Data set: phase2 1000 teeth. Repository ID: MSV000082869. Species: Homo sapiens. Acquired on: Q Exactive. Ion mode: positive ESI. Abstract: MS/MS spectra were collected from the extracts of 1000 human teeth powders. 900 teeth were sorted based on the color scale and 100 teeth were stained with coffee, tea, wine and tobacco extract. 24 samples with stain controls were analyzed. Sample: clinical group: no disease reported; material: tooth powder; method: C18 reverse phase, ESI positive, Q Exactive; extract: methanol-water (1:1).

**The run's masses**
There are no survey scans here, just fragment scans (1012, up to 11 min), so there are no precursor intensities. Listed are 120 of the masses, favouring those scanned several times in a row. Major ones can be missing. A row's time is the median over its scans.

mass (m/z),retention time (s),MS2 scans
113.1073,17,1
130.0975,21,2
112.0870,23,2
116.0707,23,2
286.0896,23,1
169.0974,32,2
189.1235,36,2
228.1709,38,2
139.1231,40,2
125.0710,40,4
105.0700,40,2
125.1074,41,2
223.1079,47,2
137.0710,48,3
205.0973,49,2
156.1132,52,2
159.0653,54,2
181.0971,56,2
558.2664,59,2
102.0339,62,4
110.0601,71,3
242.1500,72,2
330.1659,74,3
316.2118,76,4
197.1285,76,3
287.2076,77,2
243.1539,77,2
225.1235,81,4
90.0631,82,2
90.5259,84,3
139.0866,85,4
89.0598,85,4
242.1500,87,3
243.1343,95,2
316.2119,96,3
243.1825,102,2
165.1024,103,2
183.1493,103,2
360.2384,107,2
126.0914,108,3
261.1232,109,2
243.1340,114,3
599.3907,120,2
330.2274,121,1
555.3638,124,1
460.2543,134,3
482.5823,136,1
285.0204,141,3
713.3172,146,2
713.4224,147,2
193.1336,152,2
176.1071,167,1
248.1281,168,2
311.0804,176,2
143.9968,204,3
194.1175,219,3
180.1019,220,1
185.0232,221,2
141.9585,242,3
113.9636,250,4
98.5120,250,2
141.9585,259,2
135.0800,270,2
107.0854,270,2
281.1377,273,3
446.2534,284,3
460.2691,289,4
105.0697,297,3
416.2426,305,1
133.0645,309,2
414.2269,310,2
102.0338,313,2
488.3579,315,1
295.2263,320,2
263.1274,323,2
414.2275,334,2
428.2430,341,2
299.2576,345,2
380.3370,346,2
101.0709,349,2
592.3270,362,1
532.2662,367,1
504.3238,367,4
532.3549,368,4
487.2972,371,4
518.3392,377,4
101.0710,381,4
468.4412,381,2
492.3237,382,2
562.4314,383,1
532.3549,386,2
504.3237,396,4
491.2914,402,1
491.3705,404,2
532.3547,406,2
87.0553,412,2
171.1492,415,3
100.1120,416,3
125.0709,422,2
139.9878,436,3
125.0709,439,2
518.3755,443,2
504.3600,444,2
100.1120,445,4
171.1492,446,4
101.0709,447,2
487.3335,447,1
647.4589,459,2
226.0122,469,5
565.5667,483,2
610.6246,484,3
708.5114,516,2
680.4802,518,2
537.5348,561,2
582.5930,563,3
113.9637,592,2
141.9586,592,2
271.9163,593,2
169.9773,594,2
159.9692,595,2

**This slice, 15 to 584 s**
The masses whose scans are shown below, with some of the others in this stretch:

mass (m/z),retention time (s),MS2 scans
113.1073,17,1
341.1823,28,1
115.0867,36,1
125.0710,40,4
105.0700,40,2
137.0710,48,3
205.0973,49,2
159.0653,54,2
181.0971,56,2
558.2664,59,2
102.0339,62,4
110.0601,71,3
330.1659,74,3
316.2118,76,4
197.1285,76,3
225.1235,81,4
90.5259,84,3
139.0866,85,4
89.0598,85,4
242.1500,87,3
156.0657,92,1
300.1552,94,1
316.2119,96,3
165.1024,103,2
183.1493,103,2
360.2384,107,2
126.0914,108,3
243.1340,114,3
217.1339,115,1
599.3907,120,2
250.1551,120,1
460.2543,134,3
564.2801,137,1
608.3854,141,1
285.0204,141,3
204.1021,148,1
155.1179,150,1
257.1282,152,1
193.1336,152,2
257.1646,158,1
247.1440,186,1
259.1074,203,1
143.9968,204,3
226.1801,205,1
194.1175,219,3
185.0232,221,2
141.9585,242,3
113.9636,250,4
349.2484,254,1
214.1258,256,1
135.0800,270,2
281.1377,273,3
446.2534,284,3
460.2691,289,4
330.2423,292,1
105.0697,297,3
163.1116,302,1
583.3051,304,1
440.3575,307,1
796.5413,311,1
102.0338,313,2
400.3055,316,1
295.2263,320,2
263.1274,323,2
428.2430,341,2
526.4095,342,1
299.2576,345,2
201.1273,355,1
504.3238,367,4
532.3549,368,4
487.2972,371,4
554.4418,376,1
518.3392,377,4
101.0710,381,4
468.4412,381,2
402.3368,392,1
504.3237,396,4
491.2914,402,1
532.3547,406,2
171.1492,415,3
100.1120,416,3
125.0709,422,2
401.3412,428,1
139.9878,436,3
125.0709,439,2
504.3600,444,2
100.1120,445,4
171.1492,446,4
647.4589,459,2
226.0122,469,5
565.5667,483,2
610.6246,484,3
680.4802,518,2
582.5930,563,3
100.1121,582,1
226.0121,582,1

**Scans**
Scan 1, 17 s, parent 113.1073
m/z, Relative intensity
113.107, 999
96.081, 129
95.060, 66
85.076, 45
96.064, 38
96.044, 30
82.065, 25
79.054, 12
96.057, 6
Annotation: Ion C6H13N2+, likely [M+H]+ of C6H12N2; structure open. (p = 0.91).
Peak formulas, by exact mass:
  82.065 C5H8N+ (CH5N lost)
  85.076 C4H9N2+ (C2H4 lost)
  96.081 C6H10N+ (NH3 lost)
  113.107 C6H13N2+ (precursor)

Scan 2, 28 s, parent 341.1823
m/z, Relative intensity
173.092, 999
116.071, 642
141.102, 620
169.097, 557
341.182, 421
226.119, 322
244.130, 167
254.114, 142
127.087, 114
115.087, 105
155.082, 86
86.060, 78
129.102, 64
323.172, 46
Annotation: Ion C15H25N4O5+, likely [M+H]+ of C15H24N4O5; structure open. (p = 1.00). Likely class: Polypeptides.
Chance of each structure for C15H24N4O5 [M+H]+:
  CC(NC(=O)C1CCCN1)C(=O)NCC(=O)N1CCCC1C(=O)O (in silico) 0.21
  not listed 0.79
Peak formulas, by exact mass:
  86.060 C4H8NO+
  115.087 C5H11N2O+
  116.071 C5H10NO2+
  127.087 C6H11N2O+
  129.102 C6H13N2O+
  141.102 C7H13N2O+
  155.082 C7H11N2O2+
  169.097 C8H13N2O2+
  173.092 C7H13N2O3+
  226.119 C10H16N3O3+
  244.130 C10H18N3O4+ (C5H7NO lost)
  254.114 C11H16N3O4+ (C4H9NO lost)
  323.172 C15H23N4O4+ (H2O lost)
  341.182 C15H25N4O5+ (precursor)

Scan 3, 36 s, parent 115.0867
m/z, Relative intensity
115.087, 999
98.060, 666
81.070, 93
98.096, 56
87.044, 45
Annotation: Composition C5H11N2O+; not identified further. (p = 1.00).
Peak formulas, by exact mass:
  98.060 C5H8NO+ (NH3 lost)
  115.087 C5H11N2O+ (precursor)

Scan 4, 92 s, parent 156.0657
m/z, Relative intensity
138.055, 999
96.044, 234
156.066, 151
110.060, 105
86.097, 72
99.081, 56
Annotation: Ion C7H10NO3+, likely [M+H]+ of C7H9NO3; structure open. (p = 0.95).
Chance of each structure for C7H9NO3 [M+H]+:
  3-(5-oxo-1,2-dihydropyrrol-4-yl)propanoic acid, O=C(O)CCC1=CCNC1=O 0.21
  3-(5-methyl-1,3-oxazol-4-yl)propanoic acid, Cc1ocnc1CCC(=O)O 0.05
  not listed 0.74
Peak formulas, by exact mass:
  96.044 C5H6NO+ (C2H4O2 lost)
  110.060 C6H8NO+ (CH2O2 lost)
  138.055 C7H8NO2+ (H2O lost)
  156.066 C7H10NO3+ (precursor)

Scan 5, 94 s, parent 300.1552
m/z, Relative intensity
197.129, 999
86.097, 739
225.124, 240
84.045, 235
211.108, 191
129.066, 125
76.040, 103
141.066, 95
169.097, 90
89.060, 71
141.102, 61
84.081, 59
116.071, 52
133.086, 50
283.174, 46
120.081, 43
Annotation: Ion C13H22N3O5+, likely [M+H]+ of C13H21N3O5; structure open. (p = 0.77).
Peak formulas, by exact mass:
  76.040 C2H6NO2+
  84.045 C4H6NO+
  84.081 C5H10N+
  86.097 C5H12N+
  89.060 C4H9O2+
  116.071 C5H10NO2+
  120.081 C8H10N+
  129.066 C5H9N2O2+
  133.086 C6H13O3+
  141.066 C6H9N2O2+
  141.102 C7H13N2O+
  169.097 C8H13N2O2+
  197.129 C10H17N2O2+
  211.108 C10H15N2O3+ (C3H7NO2 lost)
  225.124 C11H17N2O3+ (C2H5NO2 lost)

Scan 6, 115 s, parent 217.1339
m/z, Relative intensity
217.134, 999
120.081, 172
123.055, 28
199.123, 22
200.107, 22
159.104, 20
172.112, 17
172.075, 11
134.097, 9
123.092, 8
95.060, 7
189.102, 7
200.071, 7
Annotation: Composition C13H17N2O+; not identified further. (p = 0.99).
Peak formulas, by exact mass:
  95.060 C5H7N2+
  120.081 C8H10N+ (C5H7NO lost)
  123.055 C6H7N2O+ (C7H10 lost)
  123.092 C7H11N2+ (C6H6O lost)
  134.097 C9H12N+ (C4H5NO lost)
  159.104 C11H13N+•
  172.075 C11H10NO+ (C2H7N lost)
  172.112 C12H14N+ (CH3NO lost)
  189.102 C11H13N2O+ (C2H4 lost)
  199.123 C13H15N2+ (H2O lost)
  200.107 C13H14NO+ (NH3 lost)
  217.134 C13H17N2O+ (precursor)

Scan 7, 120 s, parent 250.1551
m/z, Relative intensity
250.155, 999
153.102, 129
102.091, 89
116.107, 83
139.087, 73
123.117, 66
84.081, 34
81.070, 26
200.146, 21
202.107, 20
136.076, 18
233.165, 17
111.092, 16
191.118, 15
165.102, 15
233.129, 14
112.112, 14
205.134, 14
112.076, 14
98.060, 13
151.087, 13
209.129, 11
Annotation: Ion C13H20N3O2+, likely [M+H]+ of C13H19N3O2; structure open. (p = 0.93).
Peak formulas, by exact mass:
  81.070 C6H9+
  84.081 C5H10N+
  98.060 C5H8NO+
  102.091 C5H12NO+
  111.092 C6H11N2+
  112.076 C6H10NO+
  112.112 C7H14N+
  116.107 C6H14NO+
  123.117 C9H15+
  136.076 C8H10NO+
  139.087 C7H11N2O+
  151.087 C8H11N2O+ (C5H9NO lost)
  153.102 C8H13N2O+ (C5H7NO lost)
  165.102 C9H13N2O+ (C4H7NO lost)
  191.118 C11H15N2O+ (C2H5NO lost)
  205.134 C12H17N2O+ (CH3NO lost)
  209.129 C11H17N2O2+ (C2H3N lost)
  233.129 C13H17N2O2+ (NH3 lost)
  250.155 C13H20N3O2+ (precursor)

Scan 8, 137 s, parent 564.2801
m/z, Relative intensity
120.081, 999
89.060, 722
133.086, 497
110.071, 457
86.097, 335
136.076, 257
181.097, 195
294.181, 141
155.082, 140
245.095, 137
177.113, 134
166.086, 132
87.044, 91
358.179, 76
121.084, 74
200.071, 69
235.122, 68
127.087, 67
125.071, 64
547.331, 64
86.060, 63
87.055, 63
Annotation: Tentative composition C27H43NNaO10+. The call may need more than this one scan. (p = 0.56).
Chance of each structure for C27H43NO10 [M+Na]+:
  CC(=O)OC(C)C=CC(=O)NC1CC(C)C(CC=C(C)C=CC2OC(C)(O)C(O)C(O)(CO)C2O)OC1C 0.20
  not listed 0.80
Peak formulas, by exact mass:
  86.060 C4H8NO+
  86.097 C5H12N+
  87.044 C4H7O2+
  89.060 C4H9O2+
  120.081 C8H10N+
  133.086 C6H13O3+
  136.076 C8H10NO+
  166.086 C9H12NO2+
  177.113 C8H17O4+
  200.071 C12H10NO2+

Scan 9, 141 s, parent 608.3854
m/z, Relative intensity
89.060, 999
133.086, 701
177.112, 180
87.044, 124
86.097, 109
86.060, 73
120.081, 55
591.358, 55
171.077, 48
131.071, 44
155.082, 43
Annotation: Composition C26H58NO14+; not identified further. (p = 0.99).
Peak formulas, by exact mass:
  87.044 C4H7O2+
  89.060 C4H9O2+
  131.071 C6H11O3+
  133.086 C6H13O3+
  177.112 C8H17O4+
  591.358 C26H55O14+ (NH3 lost)

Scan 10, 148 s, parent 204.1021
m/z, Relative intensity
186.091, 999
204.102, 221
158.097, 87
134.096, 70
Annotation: Ion C12H14NO2+, likely [M+H]+ of C12H13NO2; structure open. (p = 0.85).
Peak formulas, by exact mass:
  134.096 C9H12N+ (C3H2O2 lost)
  158.097 C11H12N+ (CH2O2 lost)
  186.091 C12H12NO+ (H2O lost)
  204.102 C12H14NO2+ (precursor)

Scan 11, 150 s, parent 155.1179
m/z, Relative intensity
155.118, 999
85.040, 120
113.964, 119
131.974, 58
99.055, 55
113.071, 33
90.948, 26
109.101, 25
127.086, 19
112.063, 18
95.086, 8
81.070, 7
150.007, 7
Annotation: Composition C8H15N2O+; not identified further. Another ion of the same compound would help confirm this. (p = 0.92).
Peak formulas, by exact mass:
  81.070 C6H9+ (C2H6N2O lost)
  85.040 C3H5N2O+ (C5H10 lost)
  95.086 C7H11+ (CH4N2O lost)
  99.055 C4H7N2O+ (C4H8 lost)
  113.071 C5H9N2O+ (C3H6 lost)
  127.086 C6H11N2O+ (C2H4 lost)
  155.118 C8H15N2O+ (precursor)

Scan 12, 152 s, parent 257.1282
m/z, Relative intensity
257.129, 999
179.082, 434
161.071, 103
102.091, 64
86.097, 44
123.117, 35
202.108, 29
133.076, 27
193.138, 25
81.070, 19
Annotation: Composition C15H17N2O2+; not identified further. (p = 1.00).
Peak formulas, by exact mass:
  81.070 C6H9+
  86.097 C5H12N+
  102.091 C5H12NO+
  133.076 C8H9N2+
  161.071 C9H9N2O+ (C6H8O lost)
  179.082 C9H11N2O2+ (C6H6 lost)
  257.129 C15H17N2O2+ (precursor)

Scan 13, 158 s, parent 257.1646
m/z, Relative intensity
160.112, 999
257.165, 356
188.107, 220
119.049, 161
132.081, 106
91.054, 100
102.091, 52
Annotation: Composition C16H21N2O+; not identified further. (p = 0.99).
Peak formulas, by exact mass:
  91.054 C7H7+
  102.091 C5H12NO+
  119.049 C8H7O+
  132.081 C9H10N+
  160.112 C11H14N+ (C5H7NO lost)
  188.107 C12H14NO+ (C4H7N lost)
  257.165 C16H21N2O+ (precursor)

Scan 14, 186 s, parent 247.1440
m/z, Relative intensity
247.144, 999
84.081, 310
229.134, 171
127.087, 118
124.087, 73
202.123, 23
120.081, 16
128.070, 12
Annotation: Composition C14H19N2O2+; not identified further. (p = 0.99).
Peak formulas, by exact mass:
  84.081 C5H10N+
  120.081 C8H10N+
  127.087 C6H11N2O+
  128.070 C6H10NO2+
  202.123 C13H16NO+ (CH3NO lost)
  229.134 C14H17N2O+ (H2O lost)
  247.144 C14H19N2O2+ (precursor)

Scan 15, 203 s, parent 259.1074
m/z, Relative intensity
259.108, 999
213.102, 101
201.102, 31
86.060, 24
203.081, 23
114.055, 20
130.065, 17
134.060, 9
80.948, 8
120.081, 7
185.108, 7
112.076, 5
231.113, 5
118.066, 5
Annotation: Composition C14H15N2O3+; not identified further. (p = 0.99).
Peak formulas, by exact mass:
  86.060 C4H8NO+
  112.076 C6H10NO+
  114.055 C5H8NO2+
  118.066 C8H8N+
  120.081 C8H10N+
  130.065 C9H8N+
  134.060 C8H8NO+
  185.108 C12H13N2+ (C2H2O3 lost)
  201.102 C12H13N2O+ (C2H2O2 lost)
  203.081 C11H11N2O2+ (C3H4O lost)
  213.102 C13H13N2O+ (CH2O2 lost)
  231.113 C13H15N2O2+ (CO lost)
  259.108 C14H15N2O3+ (precursor)

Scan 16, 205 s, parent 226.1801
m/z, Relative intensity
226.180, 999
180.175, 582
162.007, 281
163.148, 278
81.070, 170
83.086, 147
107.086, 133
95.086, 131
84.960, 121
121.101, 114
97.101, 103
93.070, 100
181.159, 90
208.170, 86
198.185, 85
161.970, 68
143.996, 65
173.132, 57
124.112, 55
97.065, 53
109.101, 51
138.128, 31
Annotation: Composition C13H24NO2+; not identified further. (p = 1.00).
Chance of each structure:
  13-amino-13-oxotridecanoic acid, NC(=O)CCCCCCCCCCCC(=O)O as [M+H-H2O]+ (in silico) 0.07
  12-cyanododecanoic acid, N#CCCCCCCCCCCCC(=O)O as [M+H]+ 0.04
  not listed 0.89
Peak formulas, by exact mass:
  81.070 C6H9+
  83.086 C6H11+
  93.070 C7H9+
  95.086 C7H11+
  97.065 C6H9O+
  97.101 C7H13+
  107.086 C8H11+
  109.101 C8H13+
  121.101 C9H13+
  124.112 C8H14N+
  138.128 C9H16N+ (C4H8O2 lost)
  163.148 C12H19+ (CH5NO2 lost)
  173.132 C13H17+ (2 H2O + NH3 lost)
  180.175 C12H22N+ (CH2O2 lost)
  181.159 C12H21O+ (CH3NO lost)
  198.185 C12H24NO+ (CO lost)
  208.170 C13H22NO+ (H2O lost)
  226.180 C13H24NO2+ (precursor)

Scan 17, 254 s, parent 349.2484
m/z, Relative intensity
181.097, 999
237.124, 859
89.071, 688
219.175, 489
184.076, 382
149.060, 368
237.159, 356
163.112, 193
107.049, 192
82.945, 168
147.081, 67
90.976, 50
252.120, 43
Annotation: Formula only (level 4): C20H32N2O3, [M+H]+.
Peak formulas, by exact mass:
  89.071 C3H9N2O+
  107.049 C7H7O+
  147.081 C10H11O+
  149.060 C9H9O2+
  163.112 C11H15O+
  181.097 C9H13N2O2+
  184.076 C12H10NO+
  219.175 C15H23O+
  237.124 C12H17N2O3+
  237.159 C13H21N2O2+

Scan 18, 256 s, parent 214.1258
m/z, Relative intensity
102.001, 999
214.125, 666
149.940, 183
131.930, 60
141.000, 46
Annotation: Octhilinone, CCCCCCCCn1sccc1=O; C11H19NOS, [M+H]+. No standard was run. (p = 0.97).
Chance of each structure for C11H19NOS [M+H]+:
  Octhilinone, CCCCCCCCn1sccc1=O 0.97
  not listed 0.03
Peak formulas, by exact mass:
  102.001 C3H4NOS+
  214.125 C11H20NOS+ (precursor)

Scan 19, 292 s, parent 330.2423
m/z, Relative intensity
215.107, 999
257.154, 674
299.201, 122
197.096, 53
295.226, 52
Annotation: Ion C21H32NO2+, likely [M+NH4]+ of C21H28O2; structure open. (p = 0.71).
Peak formulas, by exact mass:
  215.107 C14H15O2+
  257.154 C17H21O2+ (C4H11N lost)
  299.201 C20H27O2+ (CH5N lost)

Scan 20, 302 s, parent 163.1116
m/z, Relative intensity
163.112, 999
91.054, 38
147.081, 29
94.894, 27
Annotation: Ion C11H15O+, likely [M+H]+ of C11H14O; structure open. (p = 0.79). Likely class: Benzene and substituted derivatives.
Peak formulas, by exact mass:
  91.054 C7H7+ (C4H8O lost)
  147.081 C10H11O+ (CH4 lost)
  163.112 C11H15O+ (precursor)

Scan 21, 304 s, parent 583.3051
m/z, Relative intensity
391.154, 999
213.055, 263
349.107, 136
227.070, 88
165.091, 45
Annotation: Formula candidates: C37H43O6+, score 0.52. The first would be C37H42O6 as [M+H]+. Assuming C37H43O6+: assigned ions: 391.154 C24H23O5+, 349.107 C21H17O5+, 227.070 C14H11O3+, 213.055 C13H9O3+, 165.091 C10H13O2+. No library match.

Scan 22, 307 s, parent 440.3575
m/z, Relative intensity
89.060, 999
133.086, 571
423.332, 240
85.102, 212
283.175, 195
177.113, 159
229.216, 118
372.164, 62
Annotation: Ion C22H50NO7+, likely [M+NH4]+ of C22H46O7; structure open. (p = 0.99).
Chance of each structure for C22H46O7 [M+NH4]+:
  CCCCCCCCCCOCCOCCOCCOCCOCCOCCO 0.45
  CC(C)CCCCCCCOCCOCCOCCOCCOCCOCCO 0.06
  not listed 0.49
Peak formulas, by exact mass:
  85.102 C6H13+
  89.060 C4H9O2+
  133.086 C6H13O3+
  177.113 C8H17O4+
  229.216 C14H29O2+
  283.175 C12H27O7+
  423.332 C22H47O7+ (NH3 lost)

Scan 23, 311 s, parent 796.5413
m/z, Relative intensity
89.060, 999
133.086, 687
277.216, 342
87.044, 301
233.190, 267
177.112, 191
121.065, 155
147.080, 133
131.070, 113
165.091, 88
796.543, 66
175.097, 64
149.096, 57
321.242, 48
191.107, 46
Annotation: Ion C40H78NO14+, likely [M+NH4]+ of C40H74O14; structure open. (p = 0.97). Likely class: Benzene and substituted derivatives.
Chance of each structure for C40H74O14 [M+NH4]+:
  Triton X-100.13, CC(C)(C)CC(C)(C)c1ccc(OCCOCCOCCOCCOCCOCCOCCOCCOCCOCCOCCOCCOCCO)cc1 0.48
  CCCCCCCCc1ccc(OCCOCCOCCOCCOCCOCCOCCOCCOCCOCCOCCOCCOCCO)cc1 0.15
  not listed 0.37
Peak formulas, by exact mass:
  87.044 C4H7O2+
  89.060 C4H9O2+
  121.065 C8H9O+
  131.070 C6H11O3+
  133.086 C6H13O3+
  147.080 C10H11O+
  149.096 C10H13O+
  165.091 C10H13O2+
  175.097 C8H15O4+
  177.112 C8H17O4+
  191.107 C12H15O2+
  233.190 C16H25O+
  277.216 C18H29O2+
  321.242 C20H33O3+
  796.543 C40H78NO14+ (precursor)

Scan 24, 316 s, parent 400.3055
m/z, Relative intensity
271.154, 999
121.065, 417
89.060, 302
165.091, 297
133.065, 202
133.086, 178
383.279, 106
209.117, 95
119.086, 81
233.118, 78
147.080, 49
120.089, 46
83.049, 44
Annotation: Composition C22H42NO5+; not identified further. (p = 1.00). Likely class: Benzene and substituted derivatives.
Peak formulas, by exact mass:
  83.049 C5H7O+
  119.086 C9H11+
  121.065 C8H9O+
  133.065 C9H9O+
  147.080 C10H11O+
  165.091 C10H13O2+
  209.117 C12H17O3+
  271.154 C14H23O5+
  383.279 C22H39O5+ (NH3 lost)

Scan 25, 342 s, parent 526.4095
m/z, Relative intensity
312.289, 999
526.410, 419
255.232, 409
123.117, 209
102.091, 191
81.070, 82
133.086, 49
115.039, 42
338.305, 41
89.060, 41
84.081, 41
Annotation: Precursor ion composition C30H56NO6+; no structure assigned.
Peak formulas, by exact mass:
  81.070 C6H9+
  115.039 C5H7O3+
  123.117 C9H15+
  255.232 C16H31O2+
  312.289 C19H38NO2+
  338.305 C21H40NO2+
  526.410 C30H56NO6+ (precursor)

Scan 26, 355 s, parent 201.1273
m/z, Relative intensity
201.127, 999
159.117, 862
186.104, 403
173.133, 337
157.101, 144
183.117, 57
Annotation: Composition C14H17O+; not identified further. (p = 0.99).
Peak formulas, by exact mass:
  157.101 C12H13+ (C2H4O lost)
  159.117 C12H15+ (C2H2O lost)
  173.133 C13H17+ (CO lost)
  183.117 C14H15+ (H2O lost)
  186.104 C13H14O+•
  201.127 C14H17O+ (precursor)

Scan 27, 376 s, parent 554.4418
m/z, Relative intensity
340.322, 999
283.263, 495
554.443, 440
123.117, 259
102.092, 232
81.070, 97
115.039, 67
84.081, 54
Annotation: Composition C32H60NO6+; not identified further. (p = 0.96). Likely class: Fatty Acyls.
Peak formulas, by exact mass:
  81.070 C6H9+
  84.081 C5H10N+
  102.092 C5H12NO+
  115.039 C5H7O3+
  123.117 C9H15+
  283.263 C18H35O2+
  340.322 C21H42NO2+
  554.443 C32H60NO6+ (precursor)

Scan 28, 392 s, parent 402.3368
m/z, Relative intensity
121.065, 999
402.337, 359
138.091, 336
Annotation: Ion C26H44NO2+, likely [M+H]+ of C26H43NO2; structure open. (p = 0.94). Likely class: Phenols.
Peak formulas, by exact mass:
  121.065 C8H9O+
  138.091 C8H12NO+
  402.337 C26H44NO2+ (precursor)

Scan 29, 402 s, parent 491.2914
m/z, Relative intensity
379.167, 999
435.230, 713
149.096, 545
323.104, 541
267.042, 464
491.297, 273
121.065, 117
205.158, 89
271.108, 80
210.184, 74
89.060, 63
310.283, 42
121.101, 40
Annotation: Ion C28H44O5P+, likely [M+H]+ of C28H43O5P; structure open. (p = 0.96).
Peak formulas, by exact mass:
  121.065 C8H9O+
  121.101 C9H13+
  149.096 C10H13O+
  205.158 C14H21O+
  267.042 C12H12O5P+
  323.104 C16H20O5P+
  379.167 C20H28O5P+
  435.230 C24H36O5P+ (C4H8 lost)
  491.297 C28H44O5P+ (precursor)

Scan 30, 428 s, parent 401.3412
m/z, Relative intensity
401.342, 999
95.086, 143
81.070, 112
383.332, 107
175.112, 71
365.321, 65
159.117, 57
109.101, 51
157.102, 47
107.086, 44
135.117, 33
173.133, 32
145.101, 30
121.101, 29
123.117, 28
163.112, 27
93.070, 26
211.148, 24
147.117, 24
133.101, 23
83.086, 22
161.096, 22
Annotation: Level 2: 7-Oxocholesterol | C27H44O2 | [M+H]+ | CC(C)CCCC(C)C1CCC2C3C(=O)C=C4CC(O)CCC4(C)C3CCC12C Could also be Calcidiol (C=C1CCC(O)CC1=CC=C1CCCC2(C)C1CCC2C(C)CCCC(C)(C)O). Class: Steroids and steroid derivatives.
Peak formulas, by exact mass:
  81.070 C6H9+
  83.086 C6H11+
  93.070 C7H9+
  95.086 C7H11+
  107.086 C8H11+
  109.101 C8H13+
  121.101 C9H13+
  123.117 C9H15+
  133.101 C10H13+
  135.117 C10H15+
  145.101 C11H13+
  147.117 C11H15+
  157.102 C12H13+
  159.117 C12H15+
  161.096 C11H13O+
  163.112 C11H15O+
  173.133 C13H17+
  175.112 C12H15O+
  211.148 C16H19+
  365.321 C27H41+ (2 H2O lost)
  383.332 C27H43O+ (H2O lost)
  401.342 C27H45O2+ (precursor)

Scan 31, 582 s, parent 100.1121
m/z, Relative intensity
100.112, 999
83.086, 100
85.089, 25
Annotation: Composition C6H14N+; not identified further. A better scan would help confirm this. (p = 0.98).
Peak formulas, by exact mass:
  83.086 C6H11+ (NH3 lost)
  100.112 C6H14N+ (precursor)

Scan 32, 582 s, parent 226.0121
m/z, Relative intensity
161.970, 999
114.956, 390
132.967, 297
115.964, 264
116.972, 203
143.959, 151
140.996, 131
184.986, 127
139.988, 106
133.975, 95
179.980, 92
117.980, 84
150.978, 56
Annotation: Likely inorganic or metal-containing ion. (p = 0.80)

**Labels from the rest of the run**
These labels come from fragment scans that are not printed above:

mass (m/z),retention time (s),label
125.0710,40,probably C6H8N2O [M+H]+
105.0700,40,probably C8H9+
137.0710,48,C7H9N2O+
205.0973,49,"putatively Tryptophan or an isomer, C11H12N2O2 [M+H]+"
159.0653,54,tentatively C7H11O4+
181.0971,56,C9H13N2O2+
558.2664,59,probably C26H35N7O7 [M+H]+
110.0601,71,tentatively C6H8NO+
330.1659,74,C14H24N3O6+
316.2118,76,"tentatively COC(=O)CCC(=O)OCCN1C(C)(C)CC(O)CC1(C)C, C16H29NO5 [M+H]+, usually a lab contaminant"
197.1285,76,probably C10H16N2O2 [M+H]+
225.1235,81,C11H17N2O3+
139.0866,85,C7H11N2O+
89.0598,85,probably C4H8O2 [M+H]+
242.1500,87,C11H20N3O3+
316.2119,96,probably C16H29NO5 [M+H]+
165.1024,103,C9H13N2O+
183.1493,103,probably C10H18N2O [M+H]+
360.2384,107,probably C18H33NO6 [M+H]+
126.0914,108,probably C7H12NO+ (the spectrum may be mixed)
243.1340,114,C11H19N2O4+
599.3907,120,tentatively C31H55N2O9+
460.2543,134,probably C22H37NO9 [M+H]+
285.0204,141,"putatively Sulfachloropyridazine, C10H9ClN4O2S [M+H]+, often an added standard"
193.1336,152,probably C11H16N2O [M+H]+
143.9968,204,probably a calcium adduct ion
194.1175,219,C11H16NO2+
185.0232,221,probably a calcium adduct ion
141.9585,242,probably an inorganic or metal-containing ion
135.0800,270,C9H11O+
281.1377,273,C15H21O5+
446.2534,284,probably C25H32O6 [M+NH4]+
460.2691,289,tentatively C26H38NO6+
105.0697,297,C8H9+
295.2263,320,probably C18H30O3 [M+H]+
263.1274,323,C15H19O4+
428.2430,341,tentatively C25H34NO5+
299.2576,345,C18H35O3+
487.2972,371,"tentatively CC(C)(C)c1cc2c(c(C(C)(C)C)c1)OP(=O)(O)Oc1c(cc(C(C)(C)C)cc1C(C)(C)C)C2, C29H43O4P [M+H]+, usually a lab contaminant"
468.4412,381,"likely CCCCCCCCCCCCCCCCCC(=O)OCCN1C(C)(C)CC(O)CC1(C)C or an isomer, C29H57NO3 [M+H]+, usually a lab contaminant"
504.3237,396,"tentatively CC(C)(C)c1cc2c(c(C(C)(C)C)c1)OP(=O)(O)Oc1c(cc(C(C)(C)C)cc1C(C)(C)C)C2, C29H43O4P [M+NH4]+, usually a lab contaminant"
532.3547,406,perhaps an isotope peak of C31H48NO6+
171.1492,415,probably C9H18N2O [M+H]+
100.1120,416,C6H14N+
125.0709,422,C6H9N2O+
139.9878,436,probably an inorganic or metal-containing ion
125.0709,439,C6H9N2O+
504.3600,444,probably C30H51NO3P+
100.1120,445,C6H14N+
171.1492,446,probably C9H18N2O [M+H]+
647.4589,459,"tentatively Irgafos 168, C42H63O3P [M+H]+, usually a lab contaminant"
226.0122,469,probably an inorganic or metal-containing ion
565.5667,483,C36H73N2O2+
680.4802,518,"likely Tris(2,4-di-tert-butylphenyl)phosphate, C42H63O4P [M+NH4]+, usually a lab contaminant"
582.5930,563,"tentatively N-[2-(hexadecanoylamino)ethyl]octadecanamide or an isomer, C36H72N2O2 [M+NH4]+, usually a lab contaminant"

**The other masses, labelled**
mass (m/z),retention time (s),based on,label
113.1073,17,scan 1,probably C6H12N2 [M+H]+
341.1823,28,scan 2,probably C15H24N4O5 [M+H]+
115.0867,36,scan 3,C5H11N2O+
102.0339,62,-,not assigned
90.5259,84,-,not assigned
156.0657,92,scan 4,probably C7H9NO3 [M+H]+
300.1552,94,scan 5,probably C13H21N3O5 [M+H]+
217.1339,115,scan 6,C13H17N2O+
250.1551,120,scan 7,probably C13H19N3O2 [M+H]+
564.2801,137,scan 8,tentatively C27H43NNaO10+
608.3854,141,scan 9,C26H58NO14+
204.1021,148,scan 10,probably C12H13NO2 [M+H]+
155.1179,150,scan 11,probably C8H15N2O+
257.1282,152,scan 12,C15H17N2O2+
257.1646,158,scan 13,C16H21N2O+
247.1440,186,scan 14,C14H19N2O2+
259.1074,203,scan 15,C14H15N2O3+
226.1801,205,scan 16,C13H24NO2+
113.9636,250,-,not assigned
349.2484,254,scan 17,probably C20H32N2O3 [M+H]+
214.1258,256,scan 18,"Octhilinone, C11H19NOS [M+H]+, usually a lab contaminant"
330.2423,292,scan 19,probably C21H28O2 [M+NH4]+
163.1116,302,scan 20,probably C11H14O [M+H]+
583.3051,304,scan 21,not assigned
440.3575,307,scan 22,probably C22H46O7 [M+NH4]+
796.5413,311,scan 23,"probably C40H74O14 [M+NH4]+, in a PEG-type series, so probably a contaminant"
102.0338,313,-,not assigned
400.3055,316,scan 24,"C22H42NO5+, in a PEG-type series, so probably a contaminant"
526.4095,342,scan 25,C30H56NO6+
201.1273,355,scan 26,C14H17O+
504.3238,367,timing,"probably [M+NH4]+ of the molecule that gives 487.2972 (C29H43O4P), usually a lab contaminant"
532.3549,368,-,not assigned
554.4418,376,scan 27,C32H60NO6+
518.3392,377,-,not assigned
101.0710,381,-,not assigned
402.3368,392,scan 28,probably C26H43NO2 [M+H]+
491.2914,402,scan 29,probably C28H43O5P [M+H]+
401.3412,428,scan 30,"putatively 7-Oxocholesterol or an isomer, C27H44O2 [M+H]+"
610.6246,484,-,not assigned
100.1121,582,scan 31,probably C6H14N+
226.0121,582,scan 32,probably an inorganic or metal-containing ion

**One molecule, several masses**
- At 371 s, 2 masses probably come from one molecule, tentatively CC(C)(C)c1cc2c(c(C(C)(C)C)c1)OP(=O)(O)Oc1c(cc(C(C)(C)C)cc1C(C)(C)C)C2 (C29H43O4P), usually a lab contaminant: 487.2972 [M+H]+ and 504.3238 [M+NH4]+.